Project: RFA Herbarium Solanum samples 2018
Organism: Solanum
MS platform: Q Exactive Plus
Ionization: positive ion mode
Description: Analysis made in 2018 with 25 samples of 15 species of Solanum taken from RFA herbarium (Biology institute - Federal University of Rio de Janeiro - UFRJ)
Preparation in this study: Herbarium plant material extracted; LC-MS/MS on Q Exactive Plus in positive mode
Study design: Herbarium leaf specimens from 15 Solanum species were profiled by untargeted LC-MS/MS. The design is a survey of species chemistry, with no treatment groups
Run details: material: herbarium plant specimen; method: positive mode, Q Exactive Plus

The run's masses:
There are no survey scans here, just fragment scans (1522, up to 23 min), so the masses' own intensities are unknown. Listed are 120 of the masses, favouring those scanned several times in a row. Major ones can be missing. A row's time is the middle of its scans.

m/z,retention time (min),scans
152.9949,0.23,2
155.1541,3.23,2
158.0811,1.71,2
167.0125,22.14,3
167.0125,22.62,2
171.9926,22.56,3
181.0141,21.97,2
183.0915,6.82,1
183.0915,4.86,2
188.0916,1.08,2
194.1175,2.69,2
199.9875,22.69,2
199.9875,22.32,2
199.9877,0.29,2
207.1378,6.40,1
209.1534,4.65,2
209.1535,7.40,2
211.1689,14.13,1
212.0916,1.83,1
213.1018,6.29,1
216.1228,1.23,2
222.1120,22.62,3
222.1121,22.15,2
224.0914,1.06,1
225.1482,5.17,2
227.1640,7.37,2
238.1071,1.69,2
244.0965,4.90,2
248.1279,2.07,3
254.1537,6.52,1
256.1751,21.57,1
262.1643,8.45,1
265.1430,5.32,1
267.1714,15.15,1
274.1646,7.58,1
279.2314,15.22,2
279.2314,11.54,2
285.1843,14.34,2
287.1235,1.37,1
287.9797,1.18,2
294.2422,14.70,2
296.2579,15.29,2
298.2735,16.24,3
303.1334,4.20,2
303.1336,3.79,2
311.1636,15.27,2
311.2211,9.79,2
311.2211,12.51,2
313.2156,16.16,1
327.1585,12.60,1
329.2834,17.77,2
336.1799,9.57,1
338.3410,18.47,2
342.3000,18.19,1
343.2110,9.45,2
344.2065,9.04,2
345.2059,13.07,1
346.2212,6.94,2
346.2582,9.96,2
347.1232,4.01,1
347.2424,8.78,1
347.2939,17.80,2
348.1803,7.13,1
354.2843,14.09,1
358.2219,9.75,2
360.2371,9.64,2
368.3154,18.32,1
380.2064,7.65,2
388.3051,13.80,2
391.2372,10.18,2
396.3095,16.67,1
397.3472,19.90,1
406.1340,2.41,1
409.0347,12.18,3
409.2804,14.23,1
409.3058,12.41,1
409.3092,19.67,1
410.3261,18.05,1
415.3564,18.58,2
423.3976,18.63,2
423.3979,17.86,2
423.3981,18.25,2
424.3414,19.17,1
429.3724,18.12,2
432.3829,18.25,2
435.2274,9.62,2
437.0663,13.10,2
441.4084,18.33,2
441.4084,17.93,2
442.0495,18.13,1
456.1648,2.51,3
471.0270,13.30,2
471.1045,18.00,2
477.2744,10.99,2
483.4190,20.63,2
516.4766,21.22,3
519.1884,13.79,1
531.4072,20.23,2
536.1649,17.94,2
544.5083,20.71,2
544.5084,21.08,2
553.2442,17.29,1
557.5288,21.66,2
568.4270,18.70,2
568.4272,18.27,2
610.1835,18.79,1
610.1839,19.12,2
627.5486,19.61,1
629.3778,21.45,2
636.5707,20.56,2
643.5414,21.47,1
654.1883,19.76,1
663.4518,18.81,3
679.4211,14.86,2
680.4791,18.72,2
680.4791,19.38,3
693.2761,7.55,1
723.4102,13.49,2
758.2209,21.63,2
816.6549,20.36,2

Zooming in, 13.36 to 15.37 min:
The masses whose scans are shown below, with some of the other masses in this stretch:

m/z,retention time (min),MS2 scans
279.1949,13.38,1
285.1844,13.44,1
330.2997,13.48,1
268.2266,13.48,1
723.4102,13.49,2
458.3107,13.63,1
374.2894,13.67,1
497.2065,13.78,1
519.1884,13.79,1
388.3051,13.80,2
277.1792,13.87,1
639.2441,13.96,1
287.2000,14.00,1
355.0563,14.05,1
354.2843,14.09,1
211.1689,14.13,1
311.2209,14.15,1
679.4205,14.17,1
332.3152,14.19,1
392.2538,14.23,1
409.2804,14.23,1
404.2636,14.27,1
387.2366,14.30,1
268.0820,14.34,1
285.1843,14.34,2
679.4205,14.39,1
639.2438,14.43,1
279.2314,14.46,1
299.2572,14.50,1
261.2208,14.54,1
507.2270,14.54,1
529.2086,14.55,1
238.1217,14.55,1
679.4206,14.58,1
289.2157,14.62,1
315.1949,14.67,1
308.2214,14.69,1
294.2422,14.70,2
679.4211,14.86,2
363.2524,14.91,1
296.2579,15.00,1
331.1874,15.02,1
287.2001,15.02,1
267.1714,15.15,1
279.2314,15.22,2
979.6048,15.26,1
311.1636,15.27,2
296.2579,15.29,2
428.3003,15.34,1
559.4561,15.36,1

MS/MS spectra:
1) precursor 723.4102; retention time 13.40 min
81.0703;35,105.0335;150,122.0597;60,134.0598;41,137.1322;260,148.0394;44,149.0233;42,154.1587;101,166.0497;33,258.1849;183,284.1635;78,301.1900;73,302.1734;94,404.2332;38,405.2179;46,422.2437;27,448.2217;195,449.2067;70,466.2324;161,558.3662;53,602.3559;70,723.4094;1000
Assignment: Likely formula C43H54N4O6 ([M+H]+, ion C43H55N4O6+). Estimated probability 0.78.
Fragment ions: 81.0703: C6H9+; 105.0335: C7H5O+; 122.0597: C7H8NO+; 134.0598: C8H8NO+; 137.1322: C10H17+; 148.0394: C8H6NO2+; 149.0233: C8H5O3+; 154.1587: C10H20N+; 166.0497: C8H8NO3+; 258.1849: C17H24NO+; 284.1635: C18H22NO2+; 301.1900: C18H25N2O2+; 302.1734: C16H22N4O2+•; 404.2332: C25H30N3O2+; 405.2179: C25H29N2O3+; 422.2437: C25H32N3O3+; 448.2217: C26H30N3O4+; 449.2067: C26H29N2O5+; 466.2324: C26H32N3O5+; 723.4094: C43H55N4O6+ precursor

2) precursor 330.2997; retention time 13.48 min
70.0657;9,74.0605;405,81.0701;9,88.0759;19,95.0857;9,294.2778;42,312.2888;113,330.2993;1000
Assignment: Composition C19H40NO3+; not identified further. Estimated probability 1.00.
Fragment ions: 74.0605: C3H8NO+; 88.0759: C4H10NO+; 294.2778: C19H36NO+ (2 H2O lost); 312.2888: C19H38NO2+ (H2O lost); 330.2993: C19H40NO3+ precursor

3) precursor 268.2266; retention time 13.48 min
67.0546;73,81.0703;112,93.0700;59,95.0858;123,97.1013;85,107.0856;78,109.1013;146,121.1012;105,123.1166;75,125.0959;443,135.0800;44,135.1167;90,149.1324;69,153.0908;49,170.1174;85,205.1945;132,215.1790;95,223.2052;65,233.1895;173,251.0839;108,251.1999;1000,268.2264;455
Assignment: Composition C16H30NO2+; not identified further. Estimated probability 0.99.
Fragment ions: 67.0546: C5H7+; 81.0703: C6H9+ (C10H21NO2 lost); 93.0700: C7H9+ (C9H21NO2 lost); 95.0858: C7H11+ (C9H19NO2 lost); 97.1013: C7H13+ (C9H17NO2 lost); 107.0856: C8H11+ (C8H19NO2 lost); 109.1013: C8H13+ (C8H17NO2 lost); 121.1012: C9H13+ (C7H17NO2 lost); 123.1166: C9H15+ (C7H15NO2 lost); 125.0959: C8H13O+ (C8H17NO lost); 135.0800: C9H11O+; 135.1167: C10H15+ (C6H15NO2 lost); 149.1324: C11H17+ (C5H13NO2 lost); 153.0908: C9H13O2+ (C7H17N lost); 170.1174: C9H16NO2+ (C7H14 lost); 205.1945: C15H25+ (CH5NO2 lost); 215.1790: C16H23+ (2 H2O + NH3 lost); 223.2052: C15H27O+ (CH3NO lost); 233.1895: C16H25O+ (H2O + NH3 lost); 251.1999: C16H27O2+ (NH3 lost); 268.2264: C16H30NO2+ precursor

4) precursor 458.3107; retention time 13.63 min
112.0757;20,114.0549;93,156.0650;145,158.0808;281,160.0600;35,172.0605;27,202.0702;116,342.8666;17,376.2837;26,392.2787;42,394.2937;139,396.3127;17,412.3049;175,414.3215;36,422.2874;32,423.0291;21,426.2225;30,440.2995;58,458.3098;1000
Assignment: Composition C24H44NO7+; not identified further. Estimated probability 0.98.
Fragment ions: 112.0757: C6H10NO+; 114.0549: C5H8NO2+; 156.0650: C7H10NO3+; 158.0808: C7H12NO3+; 160.0600: C6H10NO4+; 172.0605: C7H10NO4+; 202.0702: C8H12NO5+; 376.2837: C23H38NO3+; 392.2787: C23H38NO4+; 394.2937: C23H40NO4+ (CH2O2 + H2O lost); 412.3049: C23H42NO5+ (CH2O2 lost); 414.3215: C23H44NO5+ (CO2 lost); 440.2995: C24H42NO6+ (H2O lost); 458.3098: C24H44NO7+ precursor

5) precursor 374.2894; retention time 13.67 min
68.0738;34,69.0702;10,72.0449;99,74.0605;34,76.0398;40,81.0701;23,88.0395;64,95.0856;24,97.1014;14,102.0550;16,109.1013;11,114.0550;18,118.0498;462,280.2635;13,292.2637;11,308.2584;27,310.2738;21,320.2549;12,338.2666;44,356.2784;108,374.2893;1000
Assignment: Likely formula C20H39NO5 ([M+H]+, ion C20H40NO5+). Estimated probability 0.88.
Fragment ions: 72.0449: C3H6NO+; 74.0605: C3H8NO+; 76.0398: C2H6NO2+; 81.0701: C6H9+; 88.0395: C3H6NO2+; 95.0856: C7H11+; 118.0498: C4H8NO3+; 308.2584: C19H34NO2+; 310.2738: C19H36NO2+ (CH2O2 + H2O lost); 356.2784: C20H38NO4+ (H2O lost); 374.2893: C20H40NO5+ precursor

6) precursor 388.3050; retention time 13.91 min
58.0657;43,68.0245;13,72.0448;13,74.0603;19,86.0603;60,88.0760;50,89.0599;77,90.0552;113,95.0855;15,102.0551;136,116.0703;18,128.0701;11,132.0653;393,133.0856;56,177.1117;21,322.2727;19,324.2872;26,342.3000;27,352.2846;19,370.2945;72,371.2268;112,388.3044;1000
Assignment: Composition C21H42NO5+; not identified further. Estimated probability 0.96.
Fragment ions: 58.0657: C3H8N+; 74.0603: C3H8NO+; 86.0603: C4H8NO+; 88.0760: C4H10NO+; 90.0552: C3H8NO2+; 102.0551: C4H8NO2+; 116.0703: C5H10NO2+; 132.0653: C5H10NO3+; 322.2727: C20H36NO2+; 342.3000: C20H40NO3+ (CH2O2 lost); 352.2846: C21H38NO3+ (2 H2O lost); 370.2945: C21H40NO4+ (H2O lost); 388.3044: C21H42NO5+ precursor

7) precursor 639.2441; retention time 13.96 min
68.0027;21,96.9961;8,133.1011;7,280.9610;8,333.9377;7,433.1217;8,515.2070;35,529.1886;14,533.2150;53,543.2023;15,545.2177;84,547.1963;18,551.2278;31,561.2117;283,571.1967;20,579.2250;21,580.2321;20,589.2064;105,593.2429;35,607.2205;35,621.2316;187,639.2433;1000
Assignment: Likely formula C35H34N4O8 ([M+H]+, ion C35H35N4O8+). Estimated probability 0.94.
Fragment ions: 547.1963: C32H27N4O5+ (C3H8O3 lost); 551.2278: C32H31N4O5+ (C3H4O3 lost); 561.2117: C33H29N4O5+ (C2H6O3 lost); 571.1967: C34H27N4O5+; 589.2064: C34H29N4O6+; 639.2433: C35H35N4O8+ precursor

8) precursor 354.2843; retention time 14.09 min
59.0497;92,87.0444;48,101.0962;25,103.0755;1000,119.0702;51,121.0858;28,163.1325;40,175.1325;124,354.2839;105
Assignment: Likely formula C17H36O6 ([M+NH4]+, ion C17H40NO6+). Estimated probability 0.94. Likely class: Organooxygen compounds.
Ranked candidates for C17H36O6 [M+NH4]+: CCCCOCCOCCOCOCCOCCOCCCC 0.42; something else 0.58
Fragment ions: 59.0497: C3H7O+; 87.0444: C4H7O2+; 103.0755: C5H11O2+; 119.0702: C5H11O3+; 163.1325: C8H19O3+ (C9H21NO3 lost); 175.1325: C9H19O3+; 354.2839: C17H40NO6+ precursor

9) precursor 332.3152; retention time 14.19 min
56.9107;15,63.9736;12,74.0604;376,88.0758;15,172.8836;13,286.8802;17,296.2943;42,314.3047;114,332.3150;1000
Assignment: Likely formula C19H41NO3 ([M+H]+, ion C19H42NO3+). Estimated probability 0.99.
Ranked candidates for C19H41NO3 [M+H]+: 2-(methylamino)octadecane-1,3,4-triol, CCCCCCCCCCCCCCC(O)C(O)C(CO)NC 0.16; something else 0.84
Fragment ions: 74.0604: C3H8NO+; 88.0758: C4H10NO+; 296.2943: C19H38NO+ (2 H2O lost); 314.3047: C19H40NO2+ (H2O lost); 332.3150: C19H42NO3+ precursor

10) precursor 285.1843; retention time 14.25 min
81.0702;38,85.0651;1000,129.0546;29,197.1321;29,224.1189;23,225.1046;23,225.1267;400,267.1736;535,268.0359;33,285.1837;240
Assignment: Composition C19H25O2+; not identified further. Estimated probability 1.00.
Fragment ions: 85.0651: C5H9O+; 225.1267: C16H17O+ (C3H8O lost); 267.1736: C19H23O+ (H2O lost); 285.1837: C19H25O2+ precursor

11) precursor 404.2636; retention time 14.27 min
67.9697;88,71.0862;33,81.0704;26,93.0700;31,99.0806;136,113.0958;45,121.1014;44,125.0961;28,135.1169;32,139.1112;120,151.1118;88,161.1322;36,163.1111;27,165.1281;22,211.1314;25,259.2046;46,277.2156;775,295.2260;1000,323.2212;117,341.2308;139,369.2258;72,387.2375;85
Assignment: Likely formula C20H34O7 ([M+NH4]+, ion C20H38NO7+). Estimated probability 0.90.
Fragment ions: 99.0806: C6H11O+; 113.0958: C7H13O+; 121.1014: C9H13+; 139.1112: C9H15O+; 151.1118: C10H15O+; 259.2046: C18H27O+; 277.2156: C18H29O2+; 295.2260: C18H31O3+ (C2H7NO4 lost); 323.2212: C19H31O4+; 369.2258: C20H33O6+ (H2O + NH3 lost); 387.2375: C20H35O7+ (NH3 lost)

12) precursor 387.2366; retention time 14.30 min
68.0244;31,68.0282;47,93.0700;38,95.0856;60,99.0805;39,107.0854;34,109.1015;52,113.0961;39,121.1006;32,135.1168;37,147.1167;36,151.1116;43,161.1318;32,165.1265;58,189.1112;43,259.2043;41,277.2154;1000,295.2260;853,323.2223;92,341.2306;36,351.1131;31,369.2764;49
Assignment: Elutes with scan 11, and the two masses fit one molecule, C20H34O7, as [M+NH4]+ there and [M+H]+ here. The ion is then C20H35O7+.
Fragment ions: 95.0856: C7H11+; 109.1015: C8H13+; 151.1116: C10H15O+; 165.1265: C11H17O+; 189.1112: C9H17O4+ (C11H18O3 lost); 277.2154: C18H29O2+ (C2H6O5 lost); 295.2260: C18H31O3+ (C2H4O4 lost); 323.2223: C19H31O4+ (CH2O2 + H2O lost)

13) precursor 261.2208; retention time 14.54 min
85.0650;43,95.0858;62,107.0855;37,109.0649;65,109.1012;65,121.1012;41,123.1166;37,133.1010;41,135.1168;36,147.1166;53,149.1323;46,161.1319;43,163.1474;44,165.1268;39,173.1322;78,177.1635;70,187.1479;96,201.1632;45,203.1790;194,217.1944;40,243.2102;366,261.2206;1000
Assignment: Composition C18H29O+; not identified further. Estimated probability 1.00.
Fragment ions: 85.0650: C5H9O+ (C13H20 lost); 95.0858: C7H11+ (C11H18O lost); 107.0855: C8H11+ (C10H18O lost); 109.0649: C7H9O+ (C11H20 lost); 109.1012: C8H13+ (C10H16O lost); 121.1012: C9H13+ (C9H16O lost); 123.1166: C9H15+ (C9H14O lost); 133.1010: C10H13+ (C8H16O lost); 135.1168: C10H15+ (C8H14O lost); 147.1166: C11H15+ (C7H14O lost); 149.1323: C11H17+ (C7H12O lost); 161.1319: C12H17+ (C6H12O lost); 163.1474: C12H19+ (C6H10O lost); 165.1268: C11H17O+ (C7H12 lost); 173.1322: C13H17+ (C5H12O lost); 177.1635: C13H21+ (C5H8O lost); 187.1479: C14H19+ (C4H10O lost); 201.1632: C15H21+ (C3H8O lost); 203.1790: C15H23+ (C3H6O lost); 217.1944: C16H25+ (C2H4O lost); 243.2102: C18H27+ (H2O lost); 261.2206: C18H29O+ precursor

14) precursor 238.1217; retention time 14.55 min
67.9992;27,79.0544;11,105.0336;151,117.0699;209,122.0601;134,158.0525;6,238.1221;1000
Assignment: Composition C16H16NO+; not identified further. Possibly formed in the source. Estimated probability 0.93.
Fragment ions: 79.0544: C6H7+ (C10H9NO lost); 105.0336: C7H5O+ (C9H11N lost); 117.0699: C9H9+ (C7H7NO lost); 122.0601: C7H8NO+ (C9H8 lost); 238.1221: C16H16NO+ precursor

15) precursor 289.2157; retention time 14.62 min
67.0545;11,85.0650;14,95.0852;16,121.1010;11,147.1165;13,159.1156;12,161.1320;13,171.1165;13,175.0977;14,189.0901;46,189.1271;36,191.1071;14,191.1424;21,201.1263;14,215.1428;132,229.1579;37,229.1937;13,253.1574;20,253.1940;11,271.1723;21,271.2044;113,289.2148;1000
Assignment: Composition C19H29O2+; not identified further. Estimated probability 1.00.
Fragment ions: 67.0545: C5H7+; 85.0650: C5H9O+; 95.0852: C7H11+ (C12H18O2 lost); 121.1010: C9H13+ (C10H16O2 lost); 147.1165: C11H15+ (C8H14O2 lost); 161.1320: C12H17+ (C7H12O2 lost); 171.1165: C13H15+ (C6H14O2 lost); 189.0901: C12H13O2+ (C7H16 lost); 189.1271: C13H17O+ (C6H12O lost); 191.1071: C12H15O2+ (C7H14 lost); 191.1424: C13H19O+ (C6H10O lost); 201.1263: C14H17O+ (C5H12O lost); 215.1428: C15H19O+ (C4H10O lost); 229.1579: C16H21O+ (C3H8O lost); 253.1940: C19H25+ (2 H2O lost); 271.2044: C19H27O+ (H2O lost); 289.2148: C19H29O2+ precursor

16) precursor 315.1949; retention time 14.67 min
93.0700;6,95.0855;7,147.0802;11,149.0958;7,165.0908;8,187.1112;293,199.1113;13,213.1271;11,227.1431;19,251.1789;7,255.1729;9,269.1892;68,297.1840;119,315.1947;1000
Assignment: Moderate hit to 1,4a-dimethyl-9-oxo-7-propan-2-yl-3,4,10,10a-tetrahydro-2H-phenanthrene-1-carboxylic acid, CC(C)c1ccc2c(c1)C(=O)CC1C(C)(C(=O)O)CCCC21C; C20H26O3 as [M+H]+. The formula is firmer than the structure.
Fragment ions: 147.0802: C10H11O+ (C10H16O2 lost); 187.1112: C13H15O+ (C7H12O2 lost); 199.1113: C14H15O+ (C6H12O2 lost); 213.1271: C15H17O+ (C5H10O2 lost); 227.1431: C16H19O+ (C4H8O2 lost); 251.1789: C19H23+ (CH2O2 + H2O lost); 269.1892: C19H25O+ (CH2O2 lost); 315.1947: C20H27O3+ precursor

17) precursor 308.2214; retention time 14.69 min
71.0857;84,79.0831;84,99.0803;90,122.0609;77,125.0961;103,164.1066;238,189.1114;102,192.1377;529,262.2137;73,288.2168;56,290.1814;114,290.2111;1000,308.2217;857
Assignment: Likely formula C18H29NO3 ([M+H]+, ion C18H30NO3+). Estimated probability 0.94.
Ranked candidates for C18H29NO3 [M+H]+: CCCCCc1ccc(C(=O)CCCCCCCC(=O)O)[nH]1 (in silico) 0.18; something else 0.82
Fragment ions: 71.0857: C5H11+; 99.0803: C6H11O+; 125.0961: C8H13O+ (C10H17NO2 lost); 164.1066: C10H14NO+ (C8H16O2 lost); 192.1377: C12H18NO+ (C6H12O2 lost); 290.2111: C18H28NO2+ (H2O lost); 308.2217: C18H30NO3+ precursor

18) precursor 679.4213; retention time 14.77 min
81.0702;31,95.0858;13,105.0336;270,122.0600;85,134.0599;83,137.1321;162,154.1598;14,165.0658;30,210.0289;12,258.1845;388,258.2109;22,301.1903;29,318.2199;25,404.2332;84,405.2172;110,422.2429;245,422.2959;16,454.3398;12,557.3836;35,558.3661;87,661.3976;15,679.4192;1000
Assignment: Likely formula C42H54N4O4 ([M+H]+, ion C42H55N4O4+). Estimated probability 0.73.
Fragment ions: 81.0702: C6H9+; 105.0336: C7H5O+; 122.0600: C7H8NO+; 134.0599: C8H8NO+; 137.1321: C10H17+; 165.0658: C8H9N2O2+; 258.1845: C17H24NO+; 301.1903: C18H25N2O2+; 404.2332: C25H30N3O2+; 405.2172: C25H29N2O3+; 422.2429: C25H32N3O3+; 557.3836: C35H49N4O2+ (C7H6O2 lost); 679.4192: C42H55N4O4+ precursor

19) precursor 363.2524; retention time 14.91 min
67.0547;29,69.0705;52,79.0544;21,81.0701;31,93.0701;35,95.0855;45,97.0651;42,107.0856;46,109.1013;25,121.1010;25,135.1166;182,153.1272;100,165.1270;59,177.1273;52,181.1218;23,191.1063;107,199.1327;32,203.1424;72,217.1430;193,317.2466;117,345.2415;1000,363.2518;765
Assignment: Composition C22H35O4+; not identified further. Estimated probability 1.00. Likely class: Organooxygen compounds.
Fragment ions: 69.0705: C5H9+; 95.0855: C7H11+; 97.0651: C6H9O+; 107.0856: C8H11+; 135.1166: C10H15+; 153.1272: C10H17O+; 165.1270: C11H17O+ (C11H18O3 lost); 177.1273: C12H17O+ (C10H18O3 lost); 191.1063: C12H15O2+ (C10H20O2 lost); 203.1424: C14H19O+ (C8H16O3 lost); 217.1430: C11H21O4+ (C11H14 lost); 317.2466: C21H33O2+ (CH2O2 lost); 345.2415: C22H33O3+ (H2O lost); 363.2518: C22H35O4+ precursor

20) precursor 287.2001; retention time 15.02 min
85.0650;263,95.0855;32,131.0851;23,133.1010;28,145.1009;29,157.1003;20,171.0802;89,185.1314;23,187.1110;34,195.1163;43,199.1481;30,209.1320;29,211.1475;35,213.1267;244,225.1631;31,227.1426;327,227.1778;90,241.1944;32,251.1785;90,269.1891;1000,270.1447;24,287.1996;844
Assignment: Likely formula C19H26O2 ([M+H]+, ion C19H27O2+). Estimated probability 0.87.
Ranked candidates for C19H26O2 [M+H]+: 19-Nor-4-hydroxyabieta-8,11,13-trien-7-one, CC(C)c1ccc2c(c1)C(=O)CC1C(C)(O)CCCC21C 0.15; something else 0.85
Fragment ions: 85.0650: C5H9O+; 171.0802: C12H11O+ (C7H16O lost); 213.1267: C15H17O+ (C4H10O lost); 227.1426: C16H19O+ (C3H8O lost); 251.1785: C19H23+ (2 H2O lost); 269.1891: C19H25O+ (H2O lost); 287.1996: C19H27O2+ precursor

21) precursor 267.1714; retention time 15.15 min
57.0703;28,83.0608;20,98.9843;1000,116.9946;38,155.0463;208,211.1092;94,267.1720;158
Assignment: Level 2: Tributyl phosphate | C12H27O4P | [M+H]+ | C(C)CCOP(=O)(OCCCC)OCCCC Could also be Triisobutyl phosphate (CC(C)COP(=O)(OCC(C)C)OCC(C)C).
Fragment ions: 57.0703: C4H9+; 98.9843: H4O4P+ (C12H24 lost); 155.0463: C4H12O4P+ (C8H16 lost); 211.1092: C8H20O4P+ (C4H8 lost); 267.1720: C12H28O4P+ precursor

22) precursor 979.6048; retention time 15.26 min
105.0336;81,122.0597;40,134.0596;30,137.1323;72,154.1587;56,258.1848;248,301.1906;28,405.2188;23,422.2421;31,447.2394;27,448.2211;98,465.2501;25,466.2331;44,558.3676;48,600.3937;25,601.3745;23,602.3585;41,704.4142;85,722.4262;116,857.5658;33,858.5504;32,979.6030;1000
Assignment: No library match. Formula: undetermined. Fragments with one fitting formula: 154.1587 C10H20N+, 137.1323 C10H17+, 134.0596 C8H8NO+, 122.0597 C7H8NO+.

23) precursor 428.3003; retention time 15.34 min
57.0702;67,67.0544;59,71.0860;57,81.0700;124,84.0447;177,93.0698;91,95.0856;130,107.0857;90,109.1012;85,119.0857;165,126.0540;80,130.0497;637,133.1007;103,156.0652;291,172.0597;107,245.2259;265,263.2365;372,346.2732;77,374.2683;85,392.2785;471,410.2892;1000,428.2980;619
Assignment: Composition C23H42NO6+; not identified further. Estimated probability 0.99.
Fragment ions: 57.0702: C4H9+; 67.0544: C5H7+; 71.0860: C5H11+; 81.0700: C6H9+; 84.0447: C4H6NO+; 93.0698: C7H9+; 95.0856: C7H11+; 107.0857: C8H11+; 109.1012: C8H13+; 119.0857: C9H11+; 126.0540: C6H8NO2+; 130.0497: C5H8NO3+; 133.1007: C10H13+; 156.0652: C7H10NO3+; 172.0597: C7H10NO4+; 245.2259: C18H29+ (C5H13NO6 lost); 263.2365: C18H31O+ (C5H11NO5 lost); 346.2732: C22H36NO2+; 374.2683: C23H36NO3+ (3 H2O lost); 392.2785: C23H38NO4+ (2 H2O lost); 410.2892: C23H40NO5+ (H2O lost); 428.2980: C23H42NO6+ precursor

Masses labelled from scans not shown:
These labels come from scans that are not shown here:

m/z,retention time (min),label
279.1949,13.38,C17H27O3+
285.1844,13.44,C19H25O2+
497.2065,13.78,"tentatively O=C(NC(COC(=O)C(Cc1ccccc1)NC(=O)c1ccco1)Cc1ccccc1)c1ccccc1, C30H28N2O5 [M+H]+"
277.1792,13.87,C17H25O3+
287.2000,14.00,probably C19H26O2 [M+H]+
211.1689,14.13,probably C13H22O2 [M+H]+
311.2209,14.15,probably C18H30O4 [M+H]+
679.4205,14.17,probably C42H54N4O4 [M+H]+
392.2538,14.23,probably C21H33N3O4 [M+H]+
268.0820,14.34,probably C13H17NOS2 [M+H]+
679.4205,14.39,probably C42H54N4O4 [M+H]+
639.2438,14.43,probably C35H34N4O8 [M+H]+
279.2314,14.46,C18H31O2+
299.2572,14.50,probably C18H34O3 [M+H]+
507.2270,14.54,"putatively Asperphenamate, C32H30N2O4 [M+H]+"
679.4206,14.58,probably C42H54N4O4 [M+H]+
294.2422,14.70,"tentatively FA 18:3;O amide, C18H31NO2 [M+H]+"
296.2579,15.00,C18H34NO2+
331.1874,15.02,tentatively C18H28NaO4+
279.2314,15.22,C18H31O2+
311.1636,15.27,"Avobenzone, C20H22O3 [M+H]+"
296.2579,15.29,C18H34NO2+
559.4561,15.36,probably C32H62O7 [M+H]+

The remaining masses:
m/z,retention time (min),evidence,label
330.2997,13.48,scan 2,C19H40NO3+
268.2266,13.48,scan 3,C16H30NO2+
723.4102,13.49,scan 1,probably C43H54N4O6 [M+H]+
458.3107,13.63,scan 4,C24H44NO7+
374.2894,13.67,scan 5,probably C20H39NO5 [M+H]+
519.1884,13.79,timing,probably [M+Na]+ of the molecule that gives 497.2065 (C30H28N2O5)
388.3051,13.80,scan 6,C21H42NO5+
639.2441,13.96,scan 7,probably C35H34N4O8 [M+H]+
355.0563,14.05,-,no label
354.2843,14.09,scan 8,probably C17H36O6 [M+NH4]+
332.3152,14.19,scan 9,probably C19H41NO3 [M+H]+
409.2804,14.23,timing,probably [M+NH4]+ of the molecule that gives 392.2538 (C21H33N3O4)
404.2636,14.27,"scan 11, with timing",probably [M+NH4]+ of the molecule that gives 387.2366 (C20H34O7)
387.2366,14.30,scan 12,probably C20H34O7 [M+H]+
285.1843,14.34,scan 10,C19H25O2+
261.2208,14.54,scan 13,C18H29O+
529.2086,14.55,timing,probably [M+Na]+ of the molecule that gives 507.2270 (putatively Asperphenamate)
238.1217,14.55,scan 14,C16H16NO+
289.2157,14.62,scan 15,C19H29O2+
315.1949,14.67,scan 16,"tentatively 1,4a-dimethyl-9-oxo-7-propan-2-yl-3,4,10,10a-tetrahydro-2H-phenanthrene-1-carboxylic acid or an isomer, C20H26O3 [M+H]+"
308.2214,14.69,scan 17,probably C18H29NO3 [M+H]+
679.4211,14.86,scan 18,probably C42H54N4O4 [M+H]+
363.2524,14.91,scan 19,C22H35O4+
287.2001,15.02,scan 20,probably C19H26O2 [M+H]+
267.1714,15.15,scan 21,"putatively Tributyl phosphate or an isomer, C12H27O4P [M+H]+, usually a lab contaminant"
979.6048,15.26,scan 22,no label
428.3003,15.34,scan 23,C23H42NO6+

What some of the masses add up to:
- At 13.78 min, 2 masses probably come from one molecule, tentatively O=C(NC(COC(=O)C(Cc1ccccc1)NC(=O)c1ccco1)Cc1ccccc1)c1ccccc1 (C30H28N2O5): 497.2065 [M+H]+ and 519.1884 [M+Na]+.
- At 14.23 min, 2 masses probably come from one molecule, C21H33N3O4: 392.2538 [M+H]+ and 409.2804 [M+NH4]+.
- At 14.30 min, 2 masses probably come from one molecule, C20H34O7: 387.2366 [M+H]+ and 404.2636 [M+NH4]+.
- At 14.54 min, 2 masses probably come from one molecule, putatively Asperphenamate (C32H30N2O4): 507.2270 [M+H]+ and 529.2086 [M+Na]+.